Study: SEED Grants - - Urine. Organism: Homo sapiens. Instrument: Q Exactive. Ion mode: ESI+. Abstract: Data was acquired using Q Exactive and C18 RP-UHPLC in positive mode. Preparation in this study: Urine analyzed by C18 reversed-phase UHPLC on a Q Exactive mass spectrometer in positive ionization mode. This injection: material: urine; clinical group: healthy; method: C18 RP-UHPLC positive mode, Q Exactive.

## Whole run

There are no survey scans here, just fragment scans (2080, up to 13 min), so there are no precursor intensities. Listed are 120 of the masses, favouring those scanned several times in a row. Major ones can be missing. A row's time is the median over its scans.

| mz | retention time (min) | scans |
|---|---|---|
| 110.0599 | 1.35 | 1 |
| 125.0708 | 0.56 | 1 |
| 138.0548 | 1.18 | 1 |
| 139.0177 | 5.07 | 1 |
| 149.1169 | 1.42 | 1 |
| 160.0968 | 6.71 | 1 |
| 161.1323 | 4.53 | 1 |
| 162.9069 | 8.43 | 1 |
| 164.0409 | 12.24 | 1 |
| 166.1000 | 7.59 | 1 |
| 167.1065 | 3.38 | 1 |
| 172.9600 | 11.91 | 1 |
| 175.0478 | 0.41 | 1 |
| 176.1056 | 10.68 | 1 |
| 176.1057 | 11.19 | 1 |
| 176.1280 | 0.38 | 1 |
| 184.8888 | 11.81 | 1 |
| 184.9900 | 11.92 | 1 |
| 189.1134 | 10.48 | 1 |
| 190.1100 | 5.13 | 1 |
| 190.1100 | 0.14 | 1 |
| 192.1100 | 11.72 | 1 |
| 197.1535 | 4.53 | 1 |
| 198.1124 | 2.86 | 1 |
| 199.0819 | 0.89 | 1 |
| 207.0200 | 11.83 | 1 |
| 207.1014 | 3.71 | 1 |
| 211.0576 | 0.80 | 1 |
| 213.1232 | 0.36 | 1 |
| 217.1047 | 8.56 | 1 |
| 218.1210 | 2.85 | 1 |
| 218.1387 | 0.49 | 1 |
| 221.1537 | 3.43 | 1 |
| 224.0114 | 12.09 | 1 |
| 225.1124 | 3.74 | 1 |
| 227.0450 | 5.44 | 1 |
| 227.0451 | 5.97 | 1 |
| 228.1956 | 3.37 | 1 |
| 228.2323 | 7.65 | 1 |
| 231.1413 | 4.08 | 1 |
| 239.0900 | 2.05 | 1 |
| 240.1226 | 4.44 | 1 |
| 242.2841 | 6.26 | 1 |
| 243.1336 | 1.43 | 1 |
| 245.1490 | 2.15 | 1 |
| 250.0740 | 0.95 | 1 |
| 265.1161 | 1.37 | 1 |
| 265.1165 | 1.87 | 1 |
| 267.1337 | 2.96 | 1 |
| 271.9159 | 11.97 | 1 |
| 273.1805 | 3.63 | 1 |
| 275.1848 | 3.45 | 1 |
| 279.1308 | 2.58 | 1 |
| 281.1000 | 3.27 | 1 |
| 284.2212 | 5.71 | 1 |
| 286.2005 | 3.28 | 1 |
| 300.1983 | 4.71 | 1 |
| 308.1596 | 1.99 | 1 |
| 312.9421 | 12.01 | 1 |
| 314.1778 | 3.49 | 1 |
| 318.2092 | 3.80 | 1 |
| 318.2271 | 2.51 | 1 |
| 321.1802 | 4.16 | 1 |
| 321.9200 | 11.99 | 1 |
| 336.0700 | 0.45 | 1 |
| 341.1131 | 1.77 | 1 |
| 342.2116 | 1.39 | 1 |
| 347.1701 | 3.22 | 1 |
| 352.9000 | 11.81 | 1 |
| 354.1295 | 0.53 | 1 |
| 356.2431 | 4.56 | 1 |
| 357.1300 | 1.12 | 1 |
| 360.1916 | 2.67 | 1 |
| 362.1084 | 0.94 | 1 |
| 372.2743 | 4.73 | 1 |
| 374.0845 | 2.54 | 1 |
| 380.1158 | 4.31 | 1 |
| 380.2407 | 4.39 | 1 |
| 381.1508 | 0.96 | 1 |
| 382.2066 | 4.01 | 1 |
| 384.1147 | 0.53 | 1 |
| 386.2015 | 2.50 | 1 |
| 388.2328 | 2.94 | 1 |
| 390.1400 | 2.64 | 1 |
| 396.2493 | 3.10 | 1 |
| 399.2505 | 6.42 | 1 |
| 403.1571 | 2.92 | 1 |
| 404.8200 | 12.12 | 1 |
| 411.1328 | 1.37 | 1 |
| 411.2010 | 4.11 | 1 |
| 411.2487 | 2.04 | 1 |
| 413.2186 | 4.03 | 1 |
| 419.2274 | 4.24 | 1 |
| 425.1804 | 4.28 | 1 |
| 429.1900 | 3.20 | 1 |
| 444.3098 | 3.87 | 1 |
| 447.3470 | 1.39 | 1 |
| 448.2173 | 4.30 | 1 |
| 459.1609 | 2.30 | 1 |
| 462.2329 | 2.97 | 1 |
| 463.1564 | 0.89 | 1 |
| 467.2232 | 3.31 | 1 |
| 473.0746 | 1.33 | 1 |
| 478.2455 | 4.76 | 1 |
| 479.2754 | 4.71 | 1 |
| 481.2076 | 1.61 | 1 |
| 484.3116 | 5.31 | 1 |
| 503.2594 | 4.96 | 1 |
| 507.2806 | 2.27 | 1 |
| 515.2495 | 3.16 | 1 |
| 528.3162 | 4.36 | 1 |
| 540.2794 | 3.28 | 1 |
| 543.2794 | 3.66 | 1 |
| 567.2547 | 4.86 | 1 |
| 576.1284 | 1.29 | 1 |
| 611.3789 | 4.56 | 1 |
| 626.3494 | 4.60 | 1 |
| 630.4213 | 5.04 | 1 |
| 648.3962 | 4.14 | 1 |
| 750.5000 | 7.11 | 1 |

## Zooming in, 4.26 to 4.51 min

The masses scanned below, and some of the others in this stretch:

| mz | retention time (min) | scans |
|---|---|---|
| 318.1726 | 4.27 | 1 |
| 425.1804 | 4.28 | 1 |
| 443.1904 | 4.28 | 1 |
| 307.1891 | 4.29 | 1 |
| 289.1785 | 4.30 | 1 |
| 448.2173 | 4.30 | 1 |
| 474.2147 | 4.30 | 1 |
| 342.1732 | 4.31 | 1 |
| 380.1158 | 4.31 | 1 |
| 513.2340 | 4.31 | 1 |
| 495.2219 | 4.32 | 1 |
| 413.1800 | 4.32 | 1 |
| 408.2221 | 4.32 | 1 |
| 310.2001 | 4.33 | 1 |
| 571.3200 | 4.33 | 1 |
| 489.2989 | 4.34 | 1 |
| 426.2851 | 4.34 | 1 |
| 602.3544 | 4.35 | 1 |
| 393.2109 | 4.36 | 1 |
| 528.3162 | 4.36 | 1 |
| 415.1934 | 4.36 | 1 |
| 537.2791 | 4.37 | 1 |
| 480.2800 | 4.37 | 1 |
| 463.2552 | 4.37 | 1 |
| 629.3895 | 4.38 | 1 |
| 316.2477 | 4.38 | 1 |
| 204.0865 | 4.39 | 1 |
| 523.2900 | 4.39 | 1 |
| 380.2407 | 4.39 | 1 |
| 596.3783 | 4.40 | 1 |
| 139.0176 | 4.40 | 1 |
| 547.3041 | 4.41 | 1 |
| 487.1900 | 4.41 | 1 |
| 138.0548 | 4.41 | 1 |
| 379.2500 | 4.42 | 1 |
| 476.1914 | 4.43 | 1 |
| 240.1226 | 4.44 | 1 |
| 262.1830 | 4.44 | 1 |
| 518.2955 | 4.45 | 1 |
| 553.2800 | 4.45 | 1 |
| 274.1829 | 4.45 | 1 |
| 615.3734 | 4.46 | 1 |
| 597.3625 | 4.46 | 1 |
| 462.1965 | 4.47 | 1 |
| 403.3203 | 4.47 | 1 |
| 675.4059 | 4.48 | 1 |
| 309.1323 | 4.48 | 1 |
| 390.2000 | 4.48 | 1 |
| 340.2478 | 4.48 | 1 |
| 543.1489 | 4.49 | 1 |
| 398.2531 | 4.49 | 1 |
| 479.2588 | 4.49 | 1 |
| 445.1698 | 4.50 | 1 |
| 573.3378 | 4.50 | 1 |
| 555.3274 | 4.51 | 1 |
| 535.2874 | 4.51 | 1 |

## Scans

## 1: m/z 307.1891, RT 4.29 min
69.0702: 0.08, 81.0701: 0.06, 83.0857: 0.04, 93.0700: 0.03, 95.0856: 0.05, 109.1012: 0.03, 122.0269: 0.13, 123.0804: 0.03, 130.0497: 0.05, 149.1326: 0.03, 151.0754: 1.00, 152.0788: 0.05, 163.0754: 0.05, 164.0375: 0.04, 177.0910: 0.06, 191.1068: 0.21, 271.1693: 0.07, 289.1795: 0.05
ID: Likely formula C18H26O4 ([M+H]+, ion C18H27O4+). (p = 0.92).
Ranked candidates for C18H26O4 [M+H]+: 5'-Carboxy-gamma-chromanol, Cc1c(O)cc2c(c1C)OC(C)(CCCC(C)C(=O)O)CC2 (43%); none of these (57%)
Fragment ions: 69.0702: C5H9+; 81.0701: C6H9+; 83.0857: C6H11+; 95.0856: C7H11+; 151.0754: C9H11O2+; 163.0754: C10H11O2+; 177.0910: C11H13O2+; 191.1068: C12H15O2+; 271.1693: C18H23O2+ (2 H2O lost); 289.1795: C18H25O3+ (H2O lost)

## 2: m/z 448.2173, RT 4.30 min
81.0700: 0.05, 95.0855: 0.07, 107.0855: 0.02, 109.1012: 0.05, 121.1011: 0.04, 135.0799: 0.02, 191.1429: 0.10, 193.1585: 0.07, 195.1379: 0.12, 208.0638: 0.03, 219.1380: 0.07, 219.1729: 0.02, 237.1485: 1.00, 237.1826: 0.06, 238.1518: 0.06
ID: Likely formula C20H30O10 ([M+NH4]+, ion C20H34NO10+). (p = 0.85).
Fragment ions: 81.0700: C6H9+; 95.0855: C7H11+; 109.1012: C8H13+; 191.1429: C13H19O+; 193.1585: C13H21O+; 195.1379: C12H19O2+; 219.1380: C14H19O2+; 237.1485: C14H21O3+

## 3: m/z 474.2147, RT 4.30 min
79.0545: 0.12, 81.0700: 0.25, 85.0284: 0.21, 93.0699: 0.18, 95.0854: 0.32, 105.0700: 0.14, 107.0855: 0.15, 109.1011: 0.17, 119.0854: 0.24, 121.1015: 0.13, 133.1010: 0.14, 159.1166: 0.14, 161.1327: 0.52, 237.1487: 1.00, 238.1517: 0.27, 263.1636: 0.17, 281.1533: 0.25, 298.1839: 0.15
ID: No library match. Candidate ion formulas, none certain: C22H36NO8S+, score 0.47. Losses from the precursor: C6H8O6 to 298.1839. Low-mass fragments fit 161.1327 C12H17+, 159.1166 C12H15+, 133.1010 C10H13+, 121.1015 C9H13+, 119.0854 C9H11+, 109.1011 C8H13+, 107.0855 C8H11+, 105.0700 C8H9+, 95.0854 C7H11+, 93.0699 C7H9+, 85.0284 C4H5O2+, 81.0700 C6H9+, 79.0545 C6H7+.

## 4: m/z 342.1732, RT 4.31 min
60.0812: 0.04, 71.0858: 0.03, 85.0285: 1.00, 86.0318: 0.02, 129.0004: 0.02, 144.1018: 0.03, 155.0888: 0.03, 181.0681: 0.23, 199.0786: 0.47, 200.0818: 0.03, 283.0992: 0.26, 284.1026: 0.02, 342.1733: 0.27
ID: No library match. Candidate ion formulas, none certain: C17H28NO4S+, score 0.88. If right, neutral C17H27NO4S, [M+H]+. If C17H28NO4S+: fragments: 283.0992 C14H19O4S+, 199.0786 C10H15O2S+, 181.0681 C10H13OS+, 85.0285 C4H5O2+, 60.0812 C3H10N+. Losses from the precursor: C3H9N to 283.0992.

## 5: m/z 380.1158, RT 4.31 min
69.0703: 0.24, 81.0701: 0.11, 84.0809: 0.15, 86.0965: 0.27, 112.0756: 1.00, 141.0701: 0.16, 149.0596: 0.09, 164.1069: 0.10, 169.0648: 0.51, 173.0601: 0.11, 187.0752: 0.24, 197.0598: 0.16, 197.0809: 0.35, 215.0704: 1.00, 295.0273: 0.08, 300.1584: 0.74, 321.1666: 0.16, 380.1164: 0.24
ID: Likely formula C18H21NO6S ([M+H]+, ion C18H22NO6S+). (p = 0.71).
Ranked candidates for C18H21NO6S [M+H]+: O=C(C=CC=CC=Cc1ccc(OS(=O)(=O)O)c(O)c1)N1CCCCC1 (in silico) (5%); O=C(C=CC=CC=Cc1ccc(O)c(OS(=O)(=O)O)c1)N1CCCCC1 (in silico) (5%); none of these (90%)
Fragment ions: 69.0703: C5H9+; 81.0701: C6H9+; 84.0809: C5H10N+; 86.0965: C5H12N+; 112.0756: C6H10NO+; 141.0701: C11H9+; 149.0596: C9H9O2+; 164.1069: C10H14NO+; 169.0648: C12H9O+; 173.0601: C11H9O2+; 187.0752: C12H11O2+; 197.0598: C13H9O2+; 197.0809: C10H13O4+; 215.0704: C13H11O3+; 295.0273: C13H11O6S+ (C5H11N lost); 300.1584: C18H22NO3+ (SO3 lost); 380.1164: precursor

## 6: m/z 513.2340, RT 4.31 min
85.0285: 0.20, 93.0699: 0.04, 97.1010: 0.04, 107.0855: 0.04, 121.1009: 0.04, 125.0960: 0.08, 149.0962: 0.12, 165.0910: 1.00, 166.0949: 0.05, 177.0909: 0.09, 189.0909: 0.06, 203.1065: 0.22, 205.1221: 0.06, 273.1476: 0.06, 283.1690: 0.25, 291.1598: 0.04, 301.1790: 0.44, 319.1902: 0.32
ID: Likely formula C25H36O11 ([M+H]+, ion C25H37O11+). (p = 0.80).
Fragment ions: 85.0285: C4H5O2+; 93.0699: C7H9+; 97.1010: C7H13+; 107.0855: C8H11+; 121.1009: C9H13+; 125.0960: C8H13O+; 149.0962: C10H13O+; 165.0910: C10H13O2+; 177.0909: C11H13O2+; 189.0909: C12H13O2+; 203.1065: C13H15O2+; 205.1221: C13H17O2+; 273.1476: C17H21O3+; 283.1690: C19H23O2+; 291.1598: C17H23O4+; 301.1790: C19H25O3+; 319.1902: C19H27O4+

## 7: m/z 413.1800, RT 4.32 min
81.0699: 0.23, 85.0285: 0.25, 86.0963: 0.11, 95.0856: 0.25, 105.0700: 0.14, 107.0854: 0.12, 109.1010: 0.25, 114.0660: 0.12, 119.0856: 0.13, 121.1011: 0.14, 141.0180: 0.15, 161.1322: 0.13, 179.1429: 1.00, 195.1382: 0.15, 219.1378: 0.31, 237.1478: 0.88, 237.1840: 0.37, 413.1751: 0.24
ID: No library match. No formula scored well. Losses from the precursor: C6H8O6 to 237.1478. Low-mass fragments fit 161.1322 C12H17+, 121.1011 C9H13+, 119.0856 C9H11+, 114.0660 C4H8N3O+, 109.1010 C8H13+, 107.0854 C8H11+, 105.0700 C8H9+, 95.0856 C7H11+, 86.0963 C5H12N+, 85.0285 C4H5O2+, 81.0699 C6H9+.

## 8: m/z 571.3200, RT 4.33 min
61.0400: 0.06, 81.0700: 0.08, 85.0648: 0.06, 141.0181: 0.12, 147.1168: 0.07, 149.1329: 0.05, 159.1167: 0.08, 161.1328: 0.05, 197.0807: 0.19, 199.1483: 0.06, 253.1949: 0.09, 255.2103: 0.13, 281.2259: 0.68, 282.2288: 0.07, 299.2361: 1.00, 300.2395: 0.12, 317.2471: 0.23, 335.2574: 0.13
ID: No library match. Candidate ion formulas, none certain: C32H47N2O5S+, score 0.22. Low-mass fragments fit 161.1328 C12H17+, 159.1167 C12H15+, 149.1329 C11H17+, 147.1168 C11H15+, 85.0648 C5H9O+, 81.0700 C6H9+.

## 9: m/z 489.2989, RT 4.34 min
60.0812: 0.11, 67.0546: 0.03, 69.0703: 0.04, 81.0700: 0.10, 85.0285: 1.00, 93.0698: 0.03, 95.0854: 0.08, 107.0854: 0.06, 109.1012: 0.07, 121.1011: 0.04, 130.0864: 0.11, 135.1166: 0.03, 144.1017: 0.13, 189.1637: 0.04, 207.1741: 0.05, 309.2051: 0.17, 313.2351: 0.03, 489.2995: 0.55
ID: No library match. Candidate ion formulas, none certain: C24H45N2O6S+, score 0.33. Low-mass fragments fit 144.1017 C7H14NO2+, 130.0864 C6H12NO2+, 109.1012 C8H13+, 107.0854 C8H11+, 95.0854 C7H11+, 85.0285 C4H5O2+, 81.0700 C6H9+, 60.0812 C3H10N+.

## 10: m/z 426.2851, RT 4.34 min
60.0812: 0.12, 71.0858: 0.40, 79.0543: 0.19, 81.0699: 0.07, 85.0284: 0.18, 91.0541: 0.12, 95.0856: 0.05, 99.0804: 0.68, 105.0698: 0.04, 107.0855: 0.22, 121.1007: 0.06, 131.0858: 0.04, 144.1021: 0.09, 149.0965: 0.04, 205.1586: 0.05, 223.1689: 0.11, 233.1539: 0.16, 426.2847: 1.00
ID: Tentatively the lipid CAR 16:3;O2 (C23H39NO6, [M+H]+). (p = 0.76).
Fragment ions: 60.0812: C3H10N+; 71.0858: C5H11+; 79.0543: C6H7+; 81.0699: C6H9+; 85.0284: C4H5O2+; 91.0541: C7H7+; 95.0856: C7H11+; 99.0804: C6H11O+; 105.0698: C8H9+; 107.0855: C8H11+; 121.1007: C9H13+; 131.0858: C10H11+; 144.1021: C7H14NO2+; 149.0965: C10H13O+; 205.1586: C14H21O+; 223.1689: C14H23O2+; 233.1539: C15H21O2+; 426.2847: precursor

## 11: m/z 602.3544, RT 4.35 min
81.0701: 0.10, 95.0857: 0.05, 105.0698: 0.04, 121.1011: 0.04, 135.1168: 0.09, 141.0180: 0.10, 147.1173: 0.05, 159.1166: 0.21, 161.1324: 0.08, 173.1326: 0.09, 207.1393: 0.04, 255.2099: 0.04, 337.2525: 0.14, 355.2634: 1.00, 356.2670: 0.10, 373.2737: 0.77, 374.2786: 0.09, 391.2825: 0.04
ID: The ion is C30H52NO11+.

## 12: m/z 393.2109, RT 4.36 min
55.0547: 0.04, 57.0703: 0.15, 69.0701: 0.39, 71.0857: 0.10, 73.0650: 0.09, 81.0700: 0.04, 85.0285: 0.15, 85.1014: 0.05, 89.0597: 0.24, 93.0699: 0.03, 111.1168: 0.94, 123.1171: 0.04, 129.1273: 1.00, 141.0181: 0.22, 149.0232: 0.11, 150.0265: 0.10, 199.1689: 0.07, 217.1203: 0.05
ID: Ion formula probably C18H33O9+. (p = 0.60).
Fragment ions: 57.0703: C4H9+; 69.0701: C5H9+; 71.0857: C5H11+; 73.0650: C4H9O+; 81.0700: C6H9+; 85.0285: C4H5O2+; 85.1014: C6H13+; 89.0597: C4H9O2+; 111.1168: C8H15+; 129.1273: C8H17O+; 141.0181: C6H5O4+; 149.0232: C8H5O3+; 199.1689: C12H23O2+

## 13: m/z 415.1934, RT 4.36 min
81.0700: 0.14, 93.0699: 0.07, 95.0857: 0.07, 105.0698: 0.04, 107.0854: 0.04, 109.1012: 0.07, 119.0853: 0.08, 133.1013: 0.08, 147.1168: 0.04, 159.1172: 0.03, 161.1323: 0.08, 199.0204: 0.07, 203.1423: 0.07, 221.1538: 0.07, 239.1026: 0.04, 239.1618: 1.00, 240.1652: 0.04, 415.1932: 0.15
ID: Ion formula probably C18H32NaO9+. (p = 0.77).
Fragment ions: 81.0700: C6H9+; 93.0699: C7H9+; 95.0857: C7H11+; 109.1012: C8H13+; 119.0853: C9H11+; 133.1013: C10H13+; 161.1323: C12H17+; 199.0204: C6H8NaO6+; 203.1423: C14H19O+; 221.1538: C14H21O2+; 239.1618: C12H24NaO3+; 415.1932: precursor

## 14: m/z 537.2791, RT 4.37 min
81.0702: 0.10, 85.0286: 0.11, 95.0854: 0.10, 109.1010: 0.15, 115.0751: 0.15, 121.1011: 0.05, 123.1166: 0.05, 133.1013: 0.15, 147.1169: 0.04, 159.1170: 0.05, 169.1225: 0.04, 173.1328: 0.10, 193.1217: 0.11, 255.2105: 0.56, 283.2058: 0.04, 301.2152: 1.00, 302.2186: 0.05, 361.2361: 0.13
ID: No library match. Candidate ion formulas, none certain: C27H41N2O9+, score 0.26. Low-mass fragments fit 173.1328 C13H17+, 159.1170 C12H15+, 133.1013 C10H13+, 123.1166 C9H15+, 121.1011 C9H13+, 109.1010 C8H13+, 95.0854 C7H11+, 85.0286 C4H5O2+, 81.0702 C6H9+.

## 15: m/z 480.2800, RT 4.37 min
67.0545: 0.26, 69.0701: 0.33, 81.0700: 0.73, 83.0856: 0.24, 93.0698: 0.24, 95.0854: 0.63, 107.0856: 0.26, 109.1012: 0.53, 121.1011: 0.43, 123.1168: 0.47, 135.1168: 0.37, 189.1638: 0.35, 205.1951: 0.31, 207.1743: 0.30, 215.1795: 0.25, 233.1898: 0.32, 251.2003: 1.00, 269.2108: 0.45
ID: Ion formula probably C22H42NO10+. A better scan would help confirm this. (p = 0.71).
Fragment ions: 67.0545: C5H7+; 69.0701: C5H9+; 81.0700: C6H9+; 83.0856: C6H11+; 93.0698: C7H9+; 95.0854: C7H11+; 107.0856: C8H11+; 109.1012: C8H13+; 121.1011: C9H13+; 123.1168: C9H15+; 135.1168: C10H15+; 189.1638: C14H21+; 205.1951: C15H25+; 207.1743: C14H23O+; 215.1795: C16H23+; 233.1898: C16H25O+; 251.2003: C16H27O2+; 269.2108: C16H29O3+

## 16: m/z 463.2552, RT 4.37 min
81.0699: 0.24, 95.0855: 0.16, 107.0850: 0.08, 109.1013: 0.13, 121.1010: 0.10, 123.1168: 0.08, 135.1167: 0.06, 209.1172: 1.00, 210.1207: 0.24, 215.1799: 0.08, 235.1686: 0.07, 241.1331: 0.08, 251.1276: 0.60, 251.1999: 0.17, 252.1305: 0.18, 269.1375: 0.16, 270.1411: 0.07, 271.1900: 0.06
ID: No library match. No formula scored well. Low-mass fragments fit 135.1167 C10H15+, 123.1168 C9H15+, 121.1010 C9H13+, 109.1013 C8H13+, 107.0850 C8H11+, 95.0855 C7H11+, 81.0699 C6H9+.

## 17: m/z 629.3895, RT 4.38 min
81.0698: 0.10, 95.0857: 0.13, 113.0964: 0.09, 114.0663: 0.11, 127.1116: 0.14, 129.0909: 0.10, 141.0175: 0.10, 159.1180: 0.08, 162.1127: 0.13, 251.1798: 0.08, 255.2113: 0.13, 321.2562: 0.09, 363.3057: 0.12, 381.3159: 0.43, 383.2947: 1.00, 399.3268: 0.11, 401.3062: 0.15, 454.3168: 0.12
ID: Ion formula probably C33H57O11+. A better scan would help confirm this. Some main peaks are unassigned, so the spectrum may be mixed.

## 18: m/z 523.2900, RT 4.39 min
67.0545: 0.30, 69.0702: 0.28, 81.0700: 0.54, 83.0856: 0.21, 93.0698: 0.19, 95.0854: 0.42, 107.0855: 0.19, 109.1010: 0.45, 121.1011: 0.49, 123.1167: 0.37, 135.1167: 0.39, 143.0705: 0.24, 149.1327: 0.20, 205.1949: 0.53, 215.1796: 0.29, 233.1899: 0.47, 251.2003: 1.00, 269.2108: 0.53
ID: Ion formula probably C28H43O9+. Another ion of the same compound would help confirm this. (p = 0.67).
Fragment ions: 67.0545: C5H7+; 69.0702: C5H9+; 81.0700: C6H9+; 83.0856: C6H11+; 93.0698: C7H9+; 95.0854: C7H11+; 107.0855: C8H11+; 109.1010: C8H13+; 121.1011: C9H13+; 123.1167: C9H15+; 135.1167: C10H15+; 143.0705: C7H11O3+; 149.1327: C11H17+; 205.1949: C15H25+; 215.1796: C16H23+; 233.1899: C16H25O+; 251.2003: C16H27O2+; 269.2108: C16H29O3+

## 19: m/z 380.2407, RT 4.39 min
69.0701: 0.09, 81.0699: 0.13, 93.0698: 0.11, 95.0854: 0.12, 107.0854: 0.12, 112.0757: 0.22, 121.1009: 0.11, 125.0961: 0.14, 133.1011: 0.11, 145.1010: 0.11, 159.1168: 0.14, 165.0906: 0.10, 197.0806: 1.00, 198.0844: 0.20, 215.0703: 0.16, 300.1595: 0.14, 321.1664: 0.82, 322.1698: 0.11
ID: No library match. No formula scored well. Losses from the precursor: C3H9N to 321.1664. Low-mass fragments fit 159.1168 C12H15+, 145.1010 C11H13+, 133.1011 C10H13+, 125.0961 C8H13O+, 121.1009 C9H13+, 112.0757 C6H10NO+, 107.0854 C8H11+, 95.0854 C7H11+, 93.0698 C7H9+, 81.0699 C6H9+, 69.0701 C5H9+.

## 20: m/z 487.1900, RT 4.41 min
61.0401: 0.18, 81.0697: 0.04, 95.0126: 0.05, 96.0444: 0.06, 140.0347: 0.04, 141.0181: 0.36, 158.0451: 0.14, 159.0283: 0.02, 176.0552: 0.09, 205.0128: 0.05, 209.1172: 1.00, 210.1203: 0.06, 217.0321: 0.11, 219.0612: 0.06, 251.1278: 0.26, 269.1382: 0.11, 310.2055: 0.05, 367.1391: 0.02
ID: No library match. Candidate ion formulas, none certain: C19H32N2NaO11+, score 0.21. Low-mass fragments fit 96.0444 C5H6NO+.

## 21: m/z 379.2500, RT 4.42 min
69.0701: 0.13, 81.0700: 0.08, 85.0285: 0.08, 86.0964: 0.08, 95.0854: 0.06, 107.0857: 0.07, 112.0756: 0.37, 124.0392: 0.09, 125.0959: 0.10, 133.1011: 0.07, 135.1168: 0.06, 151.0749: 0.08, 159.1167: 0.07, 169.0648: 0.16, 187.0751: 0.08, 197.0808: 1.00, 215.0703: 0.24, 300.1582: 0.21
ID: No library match. No formula scored well. Low-mass fragments fit 159.1167 C12H15+, 135.1168 C10H15+, 133.1011 C10H13+, 125.0959 C8H13O+, 124.0392 C6H6NO2+, 112.0756 C6H10NO+, 107.0857 C8H11+, 95.0854 C7H11+, 86.0964 C5H12N+, 85.0285 C4H5O2+, 81.0700 C6H9+, 69.0701 C5H9+.

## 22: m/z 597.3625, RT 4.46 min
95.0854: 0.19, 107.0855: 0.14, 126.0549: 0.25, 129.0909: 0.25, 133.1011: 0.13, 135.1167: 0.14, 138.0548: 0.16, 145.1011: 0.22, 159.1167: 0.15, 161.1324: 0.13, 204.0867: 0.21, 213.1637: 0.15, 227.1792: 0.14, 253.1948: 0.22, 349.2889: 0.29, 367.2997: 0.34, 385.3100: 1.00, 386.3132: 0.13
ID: The ion is C32H53O10+. (p = 1.00).
Fragment ions: 95.0854: C7H11+; 107.0855: C8H11+; 129.0909: C7H13O2+; 133.1011: C10H13+; 135.1167: C10H15+; 145.1011: C11H13+; 159.1167: C12H15+; 161.1324: C12H17+; 213.1637: C16H21+; 227.1792: C17H23+; 253.1948: C19H25+; 367.2997: C26H39O+; 385.3100: C26H41O2+

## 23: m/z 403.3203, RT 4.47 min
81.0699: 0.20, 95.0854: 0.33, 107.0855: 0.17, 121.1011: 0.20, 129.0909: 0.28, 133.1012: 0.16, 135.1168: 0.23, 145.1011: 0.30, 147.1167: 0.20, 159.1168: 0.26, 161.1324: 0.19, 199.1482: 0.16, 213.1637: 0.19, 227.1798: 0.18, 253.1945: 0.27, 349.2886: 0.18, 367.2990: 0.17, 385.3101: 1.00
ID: The ion is C26H43O3+. (p = 1.00).
Fragment ions: 81.0699: C6H9+; 95.0854: C7H11+; 107.0855: C8H11+; 121.1011: C9H13+; 129.0909: C7H13O2+; 133.1012: C10H13+; 135.1168: C10H15+; 145.1011: C11H13+; 147.1167: C11H15+; 159.1168: C12H15+; 161.1324: C12H17+; 199.1482: C15H19+; 213.1637: C16H21+; 227.1798: C17H23+; 349.2886: C26H37+ (3 H2O lost); 367.2990: C26H39O+ (2 H2O lost); 385.3101: C26H41O2+ (H2O lost)

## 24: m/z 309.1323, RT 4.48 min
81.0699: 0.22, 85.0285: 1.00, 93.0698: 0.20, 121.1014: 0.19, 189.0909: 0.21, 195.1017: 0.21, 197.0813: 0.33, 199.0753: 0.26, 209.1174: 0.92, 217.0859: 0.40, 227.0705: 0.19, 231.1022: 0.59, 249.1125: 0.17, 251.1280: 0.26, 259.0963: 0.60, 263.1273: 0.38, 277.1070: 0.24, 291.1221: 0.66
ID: Likely formula C16H20O6 ([M+H]+, ion C16H21O6+). (p = 0.85).
Fragment ions: 81.0699: C6H9+; 85.0285: C4H5O2+; 93.0698: C7H9+; 121.1014: C9H13+; 189.0909: C12H13O2+; 195.1017: C11H15O3+; 197.0813: C10H13O4+; 199.0753: C13H11O2+; 209.1174: C12H17O3+; 217.0859: C13H13O3+ (C3H8O3 lost); 227.0705: C14H11O3+; 231.1022: C14H15O3+ (C2H6O3 lost); 249.1125: C14H17O4+ (C2H4O2 lost); 251.1280: C14H19O4+ (C2H2O2 lost); 259.0963: C15H15O4+; 263.1273: C15H19O4+ (CH2O2 lost); 277.1070: C15H17O5+ (CH4O lost); 291.1221: C16H19O5+ (H2O lost)

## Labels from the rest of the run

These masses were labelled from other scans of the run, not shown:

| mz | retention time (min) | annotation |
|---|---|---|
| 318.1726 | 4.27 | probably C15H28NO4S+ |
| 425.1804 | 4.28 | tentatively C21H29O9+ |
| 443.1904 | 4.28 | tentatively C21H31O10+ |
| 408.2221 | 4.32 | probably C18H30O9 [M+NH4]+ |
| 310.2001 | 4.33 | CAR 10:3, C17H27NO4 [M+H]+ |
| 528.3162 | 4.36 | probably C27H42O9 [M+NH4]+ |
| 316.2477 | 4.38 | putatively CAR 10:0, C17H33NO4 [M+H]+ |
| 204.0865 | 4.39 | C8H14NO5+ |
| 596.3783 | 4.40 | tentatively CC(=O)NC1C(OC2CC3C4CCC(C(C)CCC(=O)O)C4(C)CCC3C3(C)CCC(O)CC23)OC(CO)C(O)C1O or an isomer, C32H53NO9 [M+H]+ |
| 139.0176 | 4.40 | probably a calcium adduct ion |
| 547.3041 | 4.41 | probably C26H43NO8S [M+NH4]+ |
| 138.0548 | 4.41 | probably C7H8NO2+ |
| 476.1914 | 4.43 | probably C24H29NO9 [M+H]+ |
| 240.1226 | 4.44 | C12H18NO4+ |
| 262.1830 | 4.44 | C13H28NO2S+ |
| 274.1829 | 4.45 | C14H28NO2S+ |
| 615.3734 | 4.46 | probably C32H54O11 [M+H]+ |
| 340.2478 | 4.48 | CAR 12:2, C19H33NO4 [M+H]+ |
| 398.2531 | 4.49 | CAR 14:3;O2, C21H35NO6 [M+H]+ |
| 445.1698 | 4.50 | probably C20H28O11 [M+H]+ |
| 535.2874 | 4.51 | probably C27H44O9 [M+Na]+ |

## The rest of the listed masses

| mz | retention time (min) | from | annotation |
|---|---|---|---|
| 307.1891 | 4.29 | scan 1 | probably C18H26O4 [M+H]+ |
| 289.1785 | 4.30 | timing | probably [M+H-H2O]+ of the molecule that gives 307.1891 (C18H26O4) |
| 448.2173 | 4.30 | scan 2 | probably C20H30O10 [M+NH4]+ |
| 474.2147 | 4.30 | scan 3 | unknown |
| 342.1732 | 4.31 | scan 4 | unknown |
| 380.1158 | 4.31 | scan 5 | probably C18H21NO6S [M+H]+ |
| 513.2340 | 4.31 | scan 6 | probably C25H36O11 [M+H]+ |
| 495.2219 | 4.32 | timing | probably [M+H-H2O]+ of the molecule that gives 513.2340 (C25H36O11) |
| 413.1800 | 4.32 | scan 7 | unknown |
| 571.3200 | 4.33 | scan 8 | unknown |
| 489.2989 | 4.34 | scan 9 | unknown |
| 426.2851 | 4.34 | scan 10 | tentatively CAR 16:3;O2, C23H39NO6 [M+H]+ |
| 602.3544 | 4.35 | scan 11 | probably C30H52NO11+ |
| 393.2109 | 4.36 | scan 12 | tentatively C18H33O9+ |
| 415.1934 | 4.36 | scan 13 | tentatively C18H32NaO9+ |
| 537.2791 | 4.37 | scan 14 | unknown |
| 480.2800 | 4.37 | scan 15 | tentatively C22H42NO10+ |
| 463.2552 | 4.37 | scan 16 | unknown |
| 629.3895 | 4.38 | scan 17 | tentatively C33H57O11+ (the spectrum may be mixed) |
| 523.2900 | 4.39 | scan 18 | tentatively C28H43O9+ |
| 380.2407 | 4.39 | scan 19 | unknown |
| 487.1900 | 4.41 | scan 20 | unknown |
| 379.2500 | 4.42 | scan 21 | unknown |
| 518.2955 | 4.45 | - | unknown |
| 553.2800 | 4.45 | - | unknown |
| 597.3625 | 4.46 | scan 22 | C32H53O10+ |
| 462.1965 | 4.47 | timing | probably [M+NH4]+ of the molecule that gives 445.1698 (C20H28O11) |
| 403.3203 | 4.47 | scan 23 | C26H43O3+ |
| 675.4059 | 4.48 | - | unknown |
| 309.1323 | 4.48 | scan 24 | probably C16H20O6 [M+H]+ |
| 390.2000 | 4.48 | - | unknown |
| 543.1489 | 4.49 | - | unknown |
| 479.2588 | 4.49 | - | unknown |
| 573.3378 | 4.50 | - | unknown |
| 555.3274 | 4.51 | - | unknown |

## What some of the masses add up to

- At 4.29 min, 2 masses probably come from one molecule, C18H26O4: 307.1891 [M+H]+ and 289.1785 [M+H-H2O]+.
- At 4.31 min, 2 masses probably come from one molecule, C25H36O11: 513.2340 [M+H]+ and 495.2219 [M+H-H2O]+.
- At 4.50 min, 2 masses probably come from one molecule, C20H28O11: 445.1698 [M+H]+ and 462.1965 [M+NH4]+.